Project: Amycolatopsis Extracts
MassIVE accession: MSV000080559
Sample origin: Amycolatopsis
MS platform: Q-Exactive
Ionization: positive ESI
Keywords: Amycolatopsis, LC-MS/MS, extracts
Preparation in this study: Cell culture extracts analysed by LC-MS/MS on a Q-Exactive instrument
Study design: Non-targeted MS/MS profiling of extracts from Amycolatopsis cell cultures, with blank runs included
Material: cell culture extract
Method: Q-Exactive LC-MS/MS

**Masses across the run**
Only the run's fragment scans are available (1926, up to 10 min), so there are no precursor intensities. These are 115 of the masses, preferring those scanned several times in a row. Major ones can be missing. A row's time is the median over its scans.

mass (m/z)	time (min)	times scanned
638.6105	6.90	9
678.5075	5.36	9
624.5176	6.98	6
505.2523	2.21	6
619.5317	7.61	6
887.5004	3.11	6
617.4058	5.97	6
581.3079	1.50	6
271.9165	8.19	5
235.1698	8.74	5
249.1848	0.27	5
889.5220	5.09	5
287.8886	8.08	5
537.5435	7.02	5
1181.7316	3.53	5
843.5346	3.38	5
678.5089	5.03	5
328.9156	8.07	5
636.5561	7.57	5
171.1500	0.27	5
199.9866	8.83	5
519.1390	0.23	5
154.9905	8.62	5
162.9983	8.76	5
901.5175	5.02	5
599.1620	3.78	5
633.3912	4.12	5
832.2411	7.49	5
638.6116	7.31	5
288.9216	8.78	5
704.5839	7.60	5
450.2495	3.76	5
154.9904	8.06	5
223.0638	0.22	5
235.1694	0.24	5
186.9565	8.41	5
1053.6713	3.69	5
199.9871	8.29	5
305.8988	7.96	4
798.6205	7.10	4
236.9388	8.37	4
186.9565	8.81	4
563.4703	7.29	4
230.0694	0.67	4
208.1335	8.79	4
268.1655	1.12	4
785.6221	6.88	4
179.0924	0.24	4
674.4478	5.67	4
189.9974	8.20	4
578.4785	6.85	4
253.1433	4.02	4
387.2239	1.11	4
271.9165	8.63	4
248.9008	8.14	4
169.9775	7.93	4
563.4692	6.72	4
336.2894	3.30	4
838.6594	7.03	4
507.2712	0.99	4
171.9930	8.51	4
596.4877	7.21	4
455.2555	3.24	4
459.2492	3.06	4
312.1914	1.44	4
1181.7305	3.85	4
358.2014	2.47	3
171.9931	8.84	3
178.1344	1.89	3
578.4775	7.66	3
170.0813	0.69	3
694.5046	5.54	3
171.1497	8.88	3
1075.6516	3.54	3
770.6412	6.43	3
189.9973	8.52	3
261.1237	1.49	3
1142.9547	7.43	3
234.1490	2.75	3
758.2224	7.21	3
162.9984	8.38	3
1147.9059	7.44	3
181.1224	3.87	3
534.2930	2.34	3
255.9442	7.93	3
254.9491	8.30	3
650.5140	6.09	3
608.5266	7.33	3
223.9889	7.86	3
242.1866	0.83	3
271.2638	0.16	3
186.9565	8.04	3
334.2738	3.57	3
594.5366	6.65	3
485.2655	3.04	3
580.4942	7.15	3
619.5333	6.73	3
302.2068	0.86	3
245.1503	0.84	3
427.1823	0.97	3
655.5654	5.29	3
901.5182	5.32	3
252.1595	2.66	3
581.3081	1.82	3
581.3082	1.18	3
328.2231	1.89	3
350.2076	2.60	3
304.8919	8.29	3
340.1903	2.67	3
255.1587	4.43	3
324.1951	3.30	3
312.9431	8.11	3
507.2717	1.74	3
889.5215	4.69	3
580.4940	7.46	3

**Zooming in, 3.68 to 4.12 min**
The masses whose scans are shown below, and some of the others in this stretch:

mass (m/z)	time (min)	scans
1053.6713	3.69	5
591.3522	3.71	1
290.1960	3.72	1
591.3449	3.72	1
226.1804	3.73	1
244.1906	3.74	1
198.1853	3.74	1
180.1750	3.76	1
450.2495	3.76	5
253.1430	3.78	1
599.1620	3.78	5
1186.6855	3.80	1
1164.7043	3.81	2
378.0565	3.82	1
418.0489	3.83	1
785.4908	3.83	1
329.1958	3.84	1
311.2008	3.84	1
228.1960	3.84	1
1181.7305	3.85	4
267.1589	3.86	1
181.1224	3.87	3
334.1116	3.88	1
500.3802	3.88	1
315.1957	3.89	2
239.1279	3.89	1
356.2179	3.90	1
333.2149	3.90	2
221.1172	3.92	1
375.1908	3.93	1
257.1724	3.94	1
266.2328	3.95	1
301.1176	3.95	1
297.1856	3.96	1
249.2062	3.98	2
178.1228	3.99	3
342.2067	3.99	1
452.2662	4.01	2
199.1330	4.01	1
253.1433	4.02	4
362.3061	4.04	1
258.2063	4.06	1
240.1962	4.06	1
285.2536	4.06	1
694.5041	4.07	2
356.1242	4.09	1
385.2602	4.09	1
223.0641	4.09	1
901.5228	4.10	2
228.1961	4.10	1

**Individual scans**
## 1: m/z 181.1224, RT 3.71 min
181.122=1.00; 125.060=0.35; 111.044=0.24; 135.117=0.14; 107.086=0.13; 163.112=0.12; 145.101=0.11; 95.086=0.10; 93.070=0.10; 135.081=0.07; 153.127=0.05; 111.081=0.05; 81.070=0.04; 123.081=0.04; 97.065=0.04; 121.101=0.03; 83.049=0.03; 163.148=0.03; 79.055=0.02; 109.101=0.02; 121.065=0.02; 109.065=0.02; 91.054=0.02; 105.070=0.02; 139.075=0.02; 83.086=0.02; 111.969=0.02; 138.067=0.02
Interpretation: Composition C11H17O2+; not identified further. Estimated probability 1.00.
Peak formulas, by exact mass:
m/z 79.055 C6H7+
m/z 81.070 C6H9+
m/z 83.049 C5H7O+ (C6H10O lost)
m/z 83.086 C6H11+ (C5H6O2 lost)
m/z 91.054 C7H7+ (C4H10O2 lost)
m/z 93.070 C7H9+ (C4H8O2 lost)
m/z 95.086 C7H11+ (C4H6O2 lost)
m/z 97.065 C6H9O+ (C5H8O lost)
m/z 105.070 C8H9+ (C3H8O2 lost)
m/z 107.086 C8H11+ (C3H6O2 lost)
m/z 109.065 C7H9O+ (C4H8O lost)
m/z 109.101 C8H13+ (C3H4O2 lost)
m/z 111.044 C6H7O2+ (C5H10 lost)
m/z 111.081 C7H11O+ (C4H6O lost)
m/z 121.065 C8H9O+ (C3H8O lost)
m/z 121.101 C9H13+ (C2H4O2 lost)
m/z 123.081 C8H11O+ (C3H6O lost)
m/z 125.060 C7H9O2+ (C4H8 lost)
m/z 135.081 C9H11O+ (C2H6O lost)
m/z 135.117 C10H15+ (CH2O2 lost)
m/z 139.075 C8H11O2+ (C3H6 lost)
m/z 145.101 C11H13+ (2 H2O lost)
m/z 153.127 C10H17O+ (CO lost)
m/z 163.112 C11H15O+ (H2O lost)
m/z 181.122 C11H17O2+ (precursor)

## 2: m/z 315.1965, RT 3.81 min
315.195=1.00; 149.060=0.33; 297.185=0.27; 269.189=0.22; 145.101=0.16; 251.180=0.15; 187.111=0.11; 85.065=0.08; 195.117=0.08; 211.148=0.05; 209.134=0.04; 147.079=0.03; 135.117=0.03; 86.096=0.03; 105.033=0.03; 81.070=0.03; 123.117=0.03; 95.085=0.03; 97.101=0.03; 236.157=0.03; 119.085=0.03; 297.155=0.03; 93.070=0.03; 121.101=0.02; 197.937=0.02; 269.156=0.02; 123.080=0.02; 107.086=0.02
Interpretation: Composition C20H27O3+; not identified further. Estimated probability 0.99.
Peak formulas, by exact mass:
m/z 81.070 C6H9+
m/z 85.065 C5H9O+
m/z 93.070 C7H9+
m/z 95.085 C7H11+
m/z 97.101 C7H13+
m/z 105.033 C7H5O+
m/z 107.086 C8H11+
m/z 119.085 C9H11+
m/z 121.101 C9H13+
m/z 123.080 C8H11O+
m/z 123.117 C9H15+
m/z 135.117 C10H15+
m/z 145.101 C11H13+
m/z 149.060 C9H9O2+
m/z 187.111 C13H15O+
m/z 195.117 C15H15+
m/z 211.148 C16H19+
m/z 251.180 C19H23+ (CH2O2 + H2O lost)
m/z 269.189 C19H25O+ (CH2O2 lost)
m/z 297.185 C20H25O2+ (H2O lost)
m/z 315.195 C20H27O3+ (precursor)

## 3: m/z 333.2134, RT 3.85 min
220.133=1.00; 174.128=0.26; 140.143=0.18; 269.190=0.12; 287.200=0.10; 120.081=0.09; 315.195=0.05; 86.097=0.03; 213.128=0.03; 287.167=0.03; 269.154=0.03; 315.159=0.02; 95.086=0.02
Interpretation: Tentative formulas, best first: C14H29N4O5+, score 0.10. Fragments with one fitting formula: 140.143 C9H18N+, 120.081 C8H10N+.

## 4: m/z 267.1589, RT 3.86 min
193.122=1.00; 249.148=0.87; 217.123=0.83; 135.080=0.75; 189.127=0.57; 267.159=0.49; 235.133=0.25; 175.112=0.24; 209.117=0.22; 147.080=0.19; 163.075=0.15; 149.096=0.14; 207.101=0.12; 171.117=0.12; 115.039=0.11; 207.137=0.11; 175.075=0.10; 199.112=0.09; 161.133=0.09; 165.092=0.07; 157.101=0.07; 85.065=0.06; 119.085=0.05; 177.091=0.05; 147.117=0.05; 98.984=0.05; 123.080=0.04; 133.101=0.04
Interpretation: Ion C15H23O4+; neutral C15H22O4, RDBE 5; structure open.
Peak formulas, by exact mass:
m/z 85.065 C5H9O+
m/z 115.039 C5H7O3+
m/z 119.085 C9H11+
m/z 123.080 C8H11O+
m/z 135.080 C9H11O+
m/z 147.080 C10H11O+
m/z 147.117 C11H15+
m/z 149.096 C10H13O+
m/z 157.101 C12H13+
m/z 161.133 C12H17+
m/z 163.075 C10H11O2+
m/z 165.092 C10H13O2+
m/z 171.117 C13H15+
m/z 175.112 C12H15O+ (C3H8O3 lost)
m/z 177.091 C11H13O2+ (C4H10O2 lost)
m/z 189.127 C13H17O+ (C2H6O3 lost)
m/z 193.122 C12H17O2+ (C3H6O2 lost)
m/z 199.112 C14H15O+
m/z 207.101 C12H15O3+ (C3H8O lost)
m/z 207.137 C13H19O2+ (C2H4O2 lost)
m/z 209.117 C12H17O3+ (C3H6O lost)
m/z 217.123 C14H17O2+
m/z 235.133 C14H19O3+ (CH4O lost)
m/z 249.148 C15H21O3+ (H2O lost)
m/z 267.159 C15H23O4+ (precursor)

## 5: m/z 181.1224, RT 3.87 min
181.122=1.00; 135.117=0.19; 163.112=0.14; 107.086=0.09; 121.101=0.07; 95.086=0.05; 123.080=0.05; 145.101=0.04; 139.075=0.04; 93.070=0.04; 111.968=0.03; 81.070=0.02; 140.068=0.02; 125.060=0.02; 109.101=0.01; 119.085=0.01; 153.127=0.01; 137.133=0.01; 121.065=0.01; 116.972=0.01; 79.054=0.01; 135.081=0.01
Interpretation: Dihydroactinidiolide, C11H16O2, [M+H]+, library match (level 2). SMILES CC1(C)CCCC2(C)OC(=O)C=C12 A positional isomer or stereoisomer could give the same spectrum.
Peak formulas, by exact mass:
m/z 81.070 C6H9+
m/z 93.070 C7H9+ (C4H8O2 lost)
m/z 95.086 C7H11+ (C4H6O2 lost)
m/z 107.086 C8H11+ (C3H6O2 lost)
m/z 109.101 C8H13+ (C3H4O2 lost)
m/z 119.085 C9H11+ (C2H6O2 lost)
m/z 121.101 C9H13+ (C2H4O2 lost)
m/z 123.080 C8H11O+ (C3H6O lost)
m/z 125.060 C7H9O2+ (C4H8 lost)
m/z 135.117 C10H15+ (CH2O2 lost)
m/z 137.133 C10H17+ (CO2 lost)
m/z 139.075 C8H11O2+ (C3H6 lost)
m/z 145.101 C11H13+ (2 H2O lost)
m/z 153.127 C10H17O+ (CO lost)
m/z 163.112 C11H15O+ (H2O lost)
m/z 181.122 C11H17O2+ (precursor)

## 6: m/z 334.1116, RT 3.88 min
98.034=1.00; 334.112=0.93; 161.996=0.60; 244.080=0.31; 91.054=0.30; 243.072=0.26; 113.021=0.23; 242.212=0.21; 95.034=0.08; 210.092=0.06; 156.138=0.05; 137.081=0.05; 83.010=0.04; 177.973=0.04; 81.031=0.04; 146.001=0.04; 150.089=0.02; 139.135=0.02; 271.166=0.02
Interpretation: Tentative formulas, best first: C11H21NNaO9+, score 0.27. Fragments with one fitting formula: 91.054 C7H7+. Often a marker: 91.054 (benzyl or tropylium); isomers are possible.

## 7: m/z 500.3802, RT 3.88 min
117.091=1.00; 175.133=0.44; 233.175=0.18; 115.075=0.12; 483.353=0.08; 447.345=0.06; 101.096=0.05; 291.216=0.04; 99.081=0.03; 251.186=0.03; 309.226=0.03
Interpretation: Likely PPG (8), CC(O)COC(C)COC(C)COC(C)COC(C)COC(C)COC(C)COC(C)CO (C24H50O9, [M+NH4]+). Estimated probability 0.77. Likely class: Organooxygen compounds.
Peak formulas, by exact mass:
m/z 101.096 C6H13O+
m/z 115.075 C6H11O2+
m/z 117.091 C6H13O2+
m/z 175.133 C9H19O3+
m/z 233.175 C12H25O4+
m/z 483.353 C24H51O9+ (NH3 lost)
Candidates for C24H50O9 [M+NH4]+, with the chance of each:
77% PPG (8), CC(O)COC(C)COC(C)COC(C)COC(C)COC(C)COC(C)COC(C)CO
5% OCCCOCCCOCCCOCCCOCCCOCCCOCCCOCCCO
4% CC(O)COC(C)COC(C)COC(C)COCC(C)OCC(C)OCC(C)OCC(C)O
14% something else

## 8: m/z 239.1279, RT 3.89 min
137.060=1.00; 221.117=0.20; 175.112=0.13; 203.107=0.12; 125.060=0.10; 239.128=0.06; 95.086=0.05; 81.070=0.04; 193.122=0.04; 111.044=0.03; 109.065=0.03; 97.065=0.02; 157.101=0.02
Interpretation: Composition C13H19O4+; not identified further. Estimated probability 1.00.
Peak formulas, by exact mass:
m/z 95.086 C7H11+
m/z 125.060 C7H9O2+
m/z 137.060 C8H9O2+
m/z 175.112 C12H15O+ (CH2O2 + H2O lost)
m/z 203.107 C13H15O2+ (2 H2O lost)
m/z 221.117 C13H17O3+ (H2O lost)
m/z 239.128 C13H19O4+ (precursor)

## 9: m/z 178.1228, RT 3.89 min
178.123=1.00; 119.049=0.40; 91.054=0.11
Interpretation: Composition C11H16NO+; not identified further. Estimated probability 1.00.
Peak formulas, by exact mass:
m/z 91.054 C7H7+ (C4H9NO lost)
m/z 119.049 C8H7O+ (C3H9N lost)
m/z 178.123 C11H16NO+ (precursor)

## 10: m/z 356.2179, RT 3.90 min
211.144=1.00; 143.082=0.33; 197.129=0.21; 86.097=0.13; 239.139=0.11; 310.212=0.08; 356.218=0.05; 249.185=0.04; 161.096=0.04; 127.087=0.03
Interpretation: Best ion formula, uncertain: C17H30N3O5+. Estimated probability 0.76.
Peak formulas, by exact mass:
m/z 86.097 C5H12N+
m/z 143.082 C6H11N2O2+
m/z 197.129 C10H17N2O2+
m/z 211.144 C11H19N2O2+
m/z 239.139 C12H19N2O3+
m/z 310.212 C16H28N3O3+ (CH2O2 lost)
m/z 356.218 C17H30N3O5+ (precursor)

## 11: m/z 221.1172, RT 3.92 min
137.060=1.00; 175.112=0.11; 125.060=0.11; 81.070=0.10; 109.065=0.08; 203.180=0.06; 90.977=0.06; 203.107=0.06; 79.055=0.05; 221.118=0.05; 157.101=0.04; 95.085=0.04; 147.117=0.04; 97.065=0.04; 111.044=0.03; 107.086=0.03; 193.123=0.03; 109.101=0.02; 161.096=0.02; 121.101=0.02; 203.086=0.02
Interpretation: Composition C13H17O3+; not identified further. Another ion of the same compound would help confirm this. Estimated probability 0.97.
Peak formulas, by exact mass:
m/z 79.055 C6H7+
m/z 81.070 C6H9+
m/z 95.085 C7H11+
m/z 109.065 C7H9O+
m/z 125.060 C7H9O2+ (C6H8O lost)
m/z 137.060 C8H9O2+ (C5H8O lost)
m/z 157.101 C12H13+ (CH2O2 + H2O lost)
m/z 175.112 C12H15O+ (CH2O2 lost)
m/z 203.107 C13H15O2+ (H2O lost)
m/z 221.118 C13H17O3+ (precursor)

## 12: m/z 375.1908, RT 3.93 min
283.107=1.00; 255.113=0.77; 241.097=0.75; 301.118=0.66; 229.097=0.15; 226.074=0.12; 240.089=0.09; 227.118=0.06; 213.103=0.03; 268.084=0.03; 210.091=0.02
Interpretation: C20H27N2O5+; most likely C20H26N2O5 as [M+H]+. No structure assigned. Estimated probability 0.94.
Peak formulas, by exact mass:
m/z 226.074 C13H10N2O2+•
m/z 227.118 C14H15N2O+
m/z 229.097 C13H13N2O2+
m/z 241.097 C14H13N2O2+
m/z 255.113 C15H15N2O2+
m/z 301.118 C16H17N2O4+ (C4H10O lost)

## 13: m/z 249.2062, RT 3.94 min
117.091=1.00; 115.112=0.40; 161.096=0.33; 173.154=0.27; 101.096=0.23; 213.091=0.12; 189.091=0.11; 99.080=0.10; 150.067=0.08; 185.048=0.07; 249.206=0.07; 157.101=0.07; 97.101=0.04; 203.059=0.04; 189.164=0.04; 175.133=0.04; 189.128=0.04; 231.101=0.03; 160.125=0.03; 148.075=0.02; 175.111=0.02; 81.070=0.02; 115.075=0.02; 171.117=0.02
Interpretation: C13H29O4+; most likely C13H28O4 as [M+H]+. No structure assigned. Estimated probability 0.96.
Peak formulas, by exact mass:
m/z 97.101 C7H13+
m/z 99.080 C6H11O+
m/z 101.096 C6H13O+
m/z 115.112 C7H15O+
m/z 117.091 C6H13O2+
m/z 173.154 C10H21O2+ (C3H8O2 lost)
m/z 249.206 C13H29O4+ (precursor)

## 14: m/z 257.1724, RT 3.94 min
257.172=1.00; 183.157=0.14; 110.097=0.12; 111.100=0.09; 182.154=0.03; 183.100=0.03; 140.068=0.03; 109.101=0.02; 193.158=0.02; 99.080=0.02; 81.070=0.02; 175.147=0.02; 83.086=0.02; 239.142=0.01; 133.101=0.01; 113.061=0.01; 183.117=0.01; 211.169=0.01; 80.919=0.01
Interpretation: Best ion formula, uncertain: C12H26NaO4+. Another ion of the same compound would help confirm this.

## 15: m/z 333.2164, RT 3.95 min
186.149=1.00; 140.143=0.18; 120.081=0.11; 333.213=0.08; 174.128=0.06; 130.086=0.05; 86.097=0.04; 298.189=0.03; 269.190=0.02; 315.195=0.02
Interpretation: Tentative formulas, best first: C19H29N2O3+, score 0.57. If right, neutral C19H28N2O3, [M+H]+. If C19H29N2O3+: assigned product ions: 186.149 C10H20NO2+, 174.128 C12H16N+, 140.143 C9H18N+, 130.086 C6H12NO2+, 120.081 C8H10N+, 86.097 C5H12N+.

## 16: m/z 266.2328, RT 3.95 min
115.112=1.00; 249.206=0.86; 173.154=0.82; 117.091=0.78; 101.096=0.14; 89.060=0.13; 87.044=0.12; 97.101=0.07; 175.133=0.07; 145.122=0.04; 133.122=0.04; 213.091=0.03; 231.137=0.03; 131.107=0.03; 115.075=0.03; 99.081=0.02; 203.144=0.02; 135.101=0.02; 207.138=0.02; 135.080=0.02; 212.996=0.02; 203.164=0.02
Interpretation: Elutes with scan 13, and the two masses fit one molecule, C13H28O4, as [M+H]+ there and [M+NH4]+ here. [M+NH4]+ of C13H28O4; best candidate, uncertain: Tri(propylene glycol) butyl ether, CCCCOCC(C)OCC(C)OCC(C)O. Estimated probability 0.70.
Peak formulas, by exact mass:
m/z 87.044 C4H7O2+
m/z 89.060 C4H9O2+
m/z 97.101 C7H13+
m/z 101.096 C6H13O+
m/z 115.112 C7H15O+
m/z 117.091 C6H13O2+
m/z 173.154 C10H21O2+
m/z 249.206 C13H29O4+ (NH3 lost)
Candidates for C13H28O4 [M+NH4]+, with the chance of each:
70% Tri(propylene glycol) butyl ether, CCCCOCC(C)OCC(C)OCC(C)O
8% 3-[3-(3-butoxypropoxy)propoxy]propan-1-ol, CCCCOCCCOCCCOCCCO
22% something else

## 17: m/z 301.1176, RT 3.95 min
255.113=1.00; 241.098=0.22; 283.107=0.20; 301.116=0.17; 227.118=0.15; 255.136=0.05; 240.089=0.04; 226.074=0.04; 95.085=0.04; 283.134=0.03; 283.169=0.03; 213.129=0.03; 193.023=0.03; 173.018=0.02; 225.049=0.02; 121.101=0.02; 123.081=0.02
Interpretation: C16H17N2O4+; most likely C16H16N2O4 as [M+H]+. No structure assigned. Estimated probability 0.83.
Peak formulas, by exact mass:
m/z 227.118 C14H15N2O+ (C2H2O3 lost)
m/z 241.098 C14H13N2O2+ (C2H4O2 lost)
m/z 255.113 C15H15N2O2+ (CH2O2 lost)
m/z 283.107 C16H15N2O3+ (H2O lost)
m/z 301.116 C16H17N2O4+ (precursor)
Candidates for C16H16N2O4 [M+H]+, with the chance of each:
5% C=CC1=C(C)C(=CC2=C(C)C(=CCC(=O)O)C(=O)N2)NC1=O (in silico)
5% C=CC1=C(C)C(=O)NC1=CC1=C(C)C(=CCC(=O)O)C(=O)N1 (in silico)
90% something else

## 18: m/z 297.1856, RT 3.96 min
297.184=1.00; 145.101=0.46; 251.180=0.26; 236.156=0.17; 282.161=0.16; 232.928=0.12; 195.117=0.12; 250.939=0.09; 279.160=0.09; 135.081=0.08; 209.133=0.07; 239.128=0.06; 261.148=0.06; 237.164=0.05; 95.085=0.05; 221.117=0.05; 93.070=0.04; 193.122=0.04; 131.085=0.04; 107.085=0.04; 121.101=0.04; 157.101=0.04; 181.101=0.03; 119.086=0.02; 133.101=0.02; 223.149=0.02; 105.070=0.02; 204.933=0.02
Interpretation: Composition C20H25O2+; not identified further. Estimated probability 1.00.
Peak formulas, by exact mass:
m/z 93.070 C7H9+
m/z 95.085 C7H11+
m/z 107.085 C8H11+
m/z 119.086 C9H11+
m/z 121.101 C9H13+
m/z 131.085 C10H11+
m/z 135.081 C9H11O+
m/z 145.101 C11H13+
m/z 157.101 C12H13+
m/z 181.101 C14H13+
m/z 193.122 C12H17O2+
m/z 195.117 C15H15+
m/z 209.133 C16H17+ (C4H8O2 lost)
m/z 236.156 C18H20+•
m/z 237.164 C18H21+ (C2H4O2 lost)
m/z 251.180 C19H23+ (CH2O2 lost)
m/z 282.161 C19H22O2+•
m/z 297.184 C20H25O2+ (precursor)

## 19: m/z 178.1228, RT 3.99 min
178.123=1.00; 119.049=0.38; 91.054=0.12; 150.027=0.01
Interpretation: Composition C11H16NO+; not identified further. Estimated probability 0.99.
Peak formulas, by exact mass:
m/z 91.054 C7H7+ (C4H9NO lost)
m/z 119.049 C8H7O+ (C3H9N lost)
m/z 178.123 C11H16NO+ (precursor)

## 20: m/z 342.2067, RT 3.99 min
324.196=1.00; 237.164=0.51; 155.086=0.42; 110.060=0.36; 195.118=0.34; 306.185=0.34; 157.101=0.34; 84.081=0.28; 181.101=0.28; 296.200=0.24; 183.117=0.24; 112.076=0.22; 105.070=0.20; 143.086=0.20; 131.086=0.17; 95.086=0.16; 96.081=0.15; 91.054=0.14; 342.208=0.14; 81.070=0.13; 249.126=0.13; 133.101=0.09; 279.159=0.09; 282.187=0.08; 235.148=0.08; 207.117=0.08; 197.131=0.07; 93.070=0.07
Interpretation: Composition C21H28NO3+; not identified further. Estimated probability 0.99.
Peak formulas, by exact mass:
m/z 81.070 C6H9+
m/z 84.081 C5H10N+
m/z 91.054 C7H7+
m/z 93.070 C7H9+
m/z 95.086 C7H11+
m/z 96.081 C6H10N+
m/z 105.070 C8H9+
m/z 110.060 C6H8NO+
m/z 112.076 C6H10NO+
m/z 131.086 C10H11+
m/z 133.101 C10H13+
m/z 143.086 C11H11+
m/z 155.086 C12H11+
m/z 157.101 C12H13+
m/z 181.101 C14H13+
m/z 183.117 C14H15+
m/z 195.118 C15H15+
m/z 207.117 C16H15+
m/z 235.148 C18H19+
m/z 237.164 C18H21+
m/z 282.187 C19H24NO+ (C2H4O2 lost)
m/z 296.200 C20H26NO+ (CH2O2 lost)
m/z 306.185 C21H24NO+ (2 H2O lost)
m/z 324.196 C21H26NO2+ (H2O lost)
m/z 342.208 C21H28NO3+ (precursor)

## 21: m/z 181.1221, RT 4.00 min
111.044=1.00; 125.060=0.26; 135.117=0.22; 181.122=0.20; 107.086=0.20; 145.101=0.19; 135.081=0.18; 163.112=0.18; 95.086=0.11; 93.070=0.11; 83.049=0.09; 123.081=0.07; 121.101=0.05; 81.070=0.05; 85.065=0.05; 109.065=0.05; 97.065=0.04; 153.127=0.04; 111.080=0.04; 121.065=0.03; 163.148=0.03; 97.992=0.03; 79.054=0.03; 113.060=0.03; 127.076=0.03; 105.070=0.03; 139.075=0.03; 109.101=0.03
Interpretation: Composition C11H17O2+; not identified further. Estimated probability 1.00.
Peak formulas, by exact mass:
m/z 81.070 C6H9+
m/z 83.049 C5H7O+ (C6H10O lost)
m/z 85.065 C5H9O+ (C6H8O lost)
m/z 93.070 C7H9+ (C4H8O2 lost)
m/z 95.086 C7H11+ (C4H6O2 lost)
m/z 97.065 C6H9O+ (C5H8O lost)
m/z 107.086 C8H11+ (C3H6O2 lost)
m/z 109.065 C7H9O+ (C4H8O lost)
m/z 111.044 C6H7O2+ (C5H10 lost)
m/z 121.101 C9H13+ (C2H4O2 lost)
m/z 123.081 C8H11O+ (C3H6O lost)
m/z 125.060 C7H9O2+ (C4H8 lost)
m/z 135.081 C9H11O+ (C2H6O lost)
m/z 135.117 C10H15+ (CH2O2 lost)
m/z 145.101 C11H13+ (2 H2O lost)
m/z 153.127 C10H17O+ (CO lost)
m/z 163.112 C11H15O+ (H2O lost)
m/z 181.122 C11H17O2+ (precursor)

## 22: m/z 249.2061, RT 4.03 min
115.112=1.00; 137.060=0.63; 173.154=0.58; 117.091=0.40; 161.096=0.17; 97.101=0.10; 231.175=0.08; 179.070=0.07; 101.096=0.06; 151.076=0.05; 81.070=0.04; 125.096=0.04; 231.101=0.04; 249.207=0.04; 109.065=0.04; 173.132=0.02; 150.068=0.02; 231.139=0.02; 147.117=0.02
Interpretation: Elutes with scan 16, and together they fit one molecule, C13H28O4, as [M+NH4]+ there and [M+H]+ here. The ion is then C13H29O4+.
Peak formulas, by exact mass:
m/z 81.070 C6H9+
m/z 97.101 C7H13+
m/z 101.096 C6H13O+
m/z 109.065 C7H9O+
m/z 115.112 C7H15O+
m/z 117.091 C6H13O2+
m/z 125.096 C8H13O+
m/z 173.154 C10H21O2+ (C3H8O2 lost)
m/z 249.207 C13H29O4+ (precursor)

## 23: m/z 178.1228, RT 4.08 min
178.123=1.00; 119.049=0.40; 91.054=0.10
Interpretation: Composition C11H16NO+; not identified further. Estimated probability 1.00.
Peak formulas, by exact mass:
m/z 91.054 C7H7+ (C4H9NO lost)
m/z 119.049 C8H7O+ (C3H9N lost)
m/z 178.123 C11H16NO+ (precursor)

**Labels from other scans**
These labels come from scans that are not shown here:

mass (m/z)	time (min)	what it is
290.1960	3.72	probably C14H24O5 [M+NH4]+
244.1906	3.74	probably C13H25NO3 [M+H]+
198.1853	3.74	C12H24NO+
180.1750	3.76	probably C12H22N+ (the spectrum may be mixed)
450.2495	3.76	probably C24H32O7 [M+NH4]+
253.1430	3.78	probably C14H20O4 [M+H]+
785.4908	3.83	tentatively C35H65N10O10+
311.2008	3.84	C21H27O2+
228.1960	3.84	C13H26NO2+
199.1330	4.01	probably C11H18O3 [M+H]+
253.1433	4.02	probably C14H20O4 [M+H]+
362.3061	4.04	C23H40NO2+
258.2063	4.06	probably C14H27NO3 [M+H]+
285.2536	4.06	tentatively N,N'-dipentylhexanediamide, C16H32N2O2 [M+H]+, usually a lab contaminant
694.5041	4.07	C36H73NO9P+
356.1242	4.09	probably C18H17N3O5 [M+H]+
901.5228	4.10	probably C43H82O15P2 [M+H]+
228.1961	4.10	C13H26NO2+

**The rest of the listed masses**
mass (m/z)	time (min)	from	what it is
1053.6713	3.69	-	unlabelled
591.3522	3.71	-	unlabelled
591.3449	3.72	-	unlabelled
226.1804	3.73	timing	probably [M+H-H2O]+ of the molecule that gives 244.1906 (C13H25NO3)
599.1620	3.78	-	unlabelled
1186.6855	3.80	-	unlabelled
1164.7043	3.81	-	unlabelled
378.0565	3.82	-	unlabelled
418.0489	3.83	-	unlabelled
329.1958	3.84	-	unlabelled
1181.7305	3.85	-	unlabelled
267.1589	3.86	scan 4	C15H23O4+
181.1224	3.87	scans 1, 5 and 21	putatively Dihydroactinidiolide, C11H16O2 [M+H]+
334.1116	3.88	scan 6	unlabelled
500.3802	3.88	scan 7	likely PPG (8), C24H50O9 [M+NH4]+, usually a lab contaminant
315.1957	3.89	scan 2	C20H27O3+
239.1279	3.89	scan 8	C13H19O4+
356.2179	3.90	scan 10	tentatively C17H30N3O5+
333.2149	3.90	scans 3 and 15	unlabelled
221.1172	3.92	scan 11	probably C13H17O3+
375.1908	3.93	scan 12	probably C20H26N2O5 [M+H]+
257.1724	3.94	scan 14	tentatively C12H26NaO4+
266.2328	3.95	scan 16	tentatively Tri(propylene glycol) butyl ether, C13H28O4 [M+NH4]+, usually a lab contaminant
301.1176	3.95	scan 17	probably C16H16N2O4 [M+H]+
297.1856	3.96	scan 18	C20H25O2+
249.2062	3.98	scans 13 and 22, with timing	probably [M+H]+ of the molecule that gives 266.2328 (tentatively Tri(propylene glycol) butyl ether), usually a lab contaminant
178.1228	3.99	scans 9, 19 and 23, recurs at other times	C11H16NO+ (perhaps background, or a peak's tail)
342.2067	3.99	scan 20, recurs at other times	C21H28NO3+ (perhaps background, or a peak's tail)
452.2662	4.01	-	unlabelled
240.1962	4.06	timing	probably [M+H-H2O]+ of the molecule that gives 258.2063 (C14H27NO3)
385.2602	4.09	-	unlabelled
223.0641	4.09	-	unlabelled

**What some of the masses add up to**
- At 3.74 min, 2 masses probably come from one molecule, C13H25NO3: 244.1906 [M+H]+ and 226.1804 [M+H-H2O]+.
- At 3.95 min, 2 masses probably come from one molecule, tentatively Tri(propylene glycol) butyl ether (C13H28O4), usually a lab contaminant: 266.2328 [M+NH4]+ and 249.2062 [M+H]+.
- At 4.06 min, 2 masses probably come from one molecule, C14H27NO3: 258.2063 [M+H]+ and 240.1962 [M+H-H2O]+.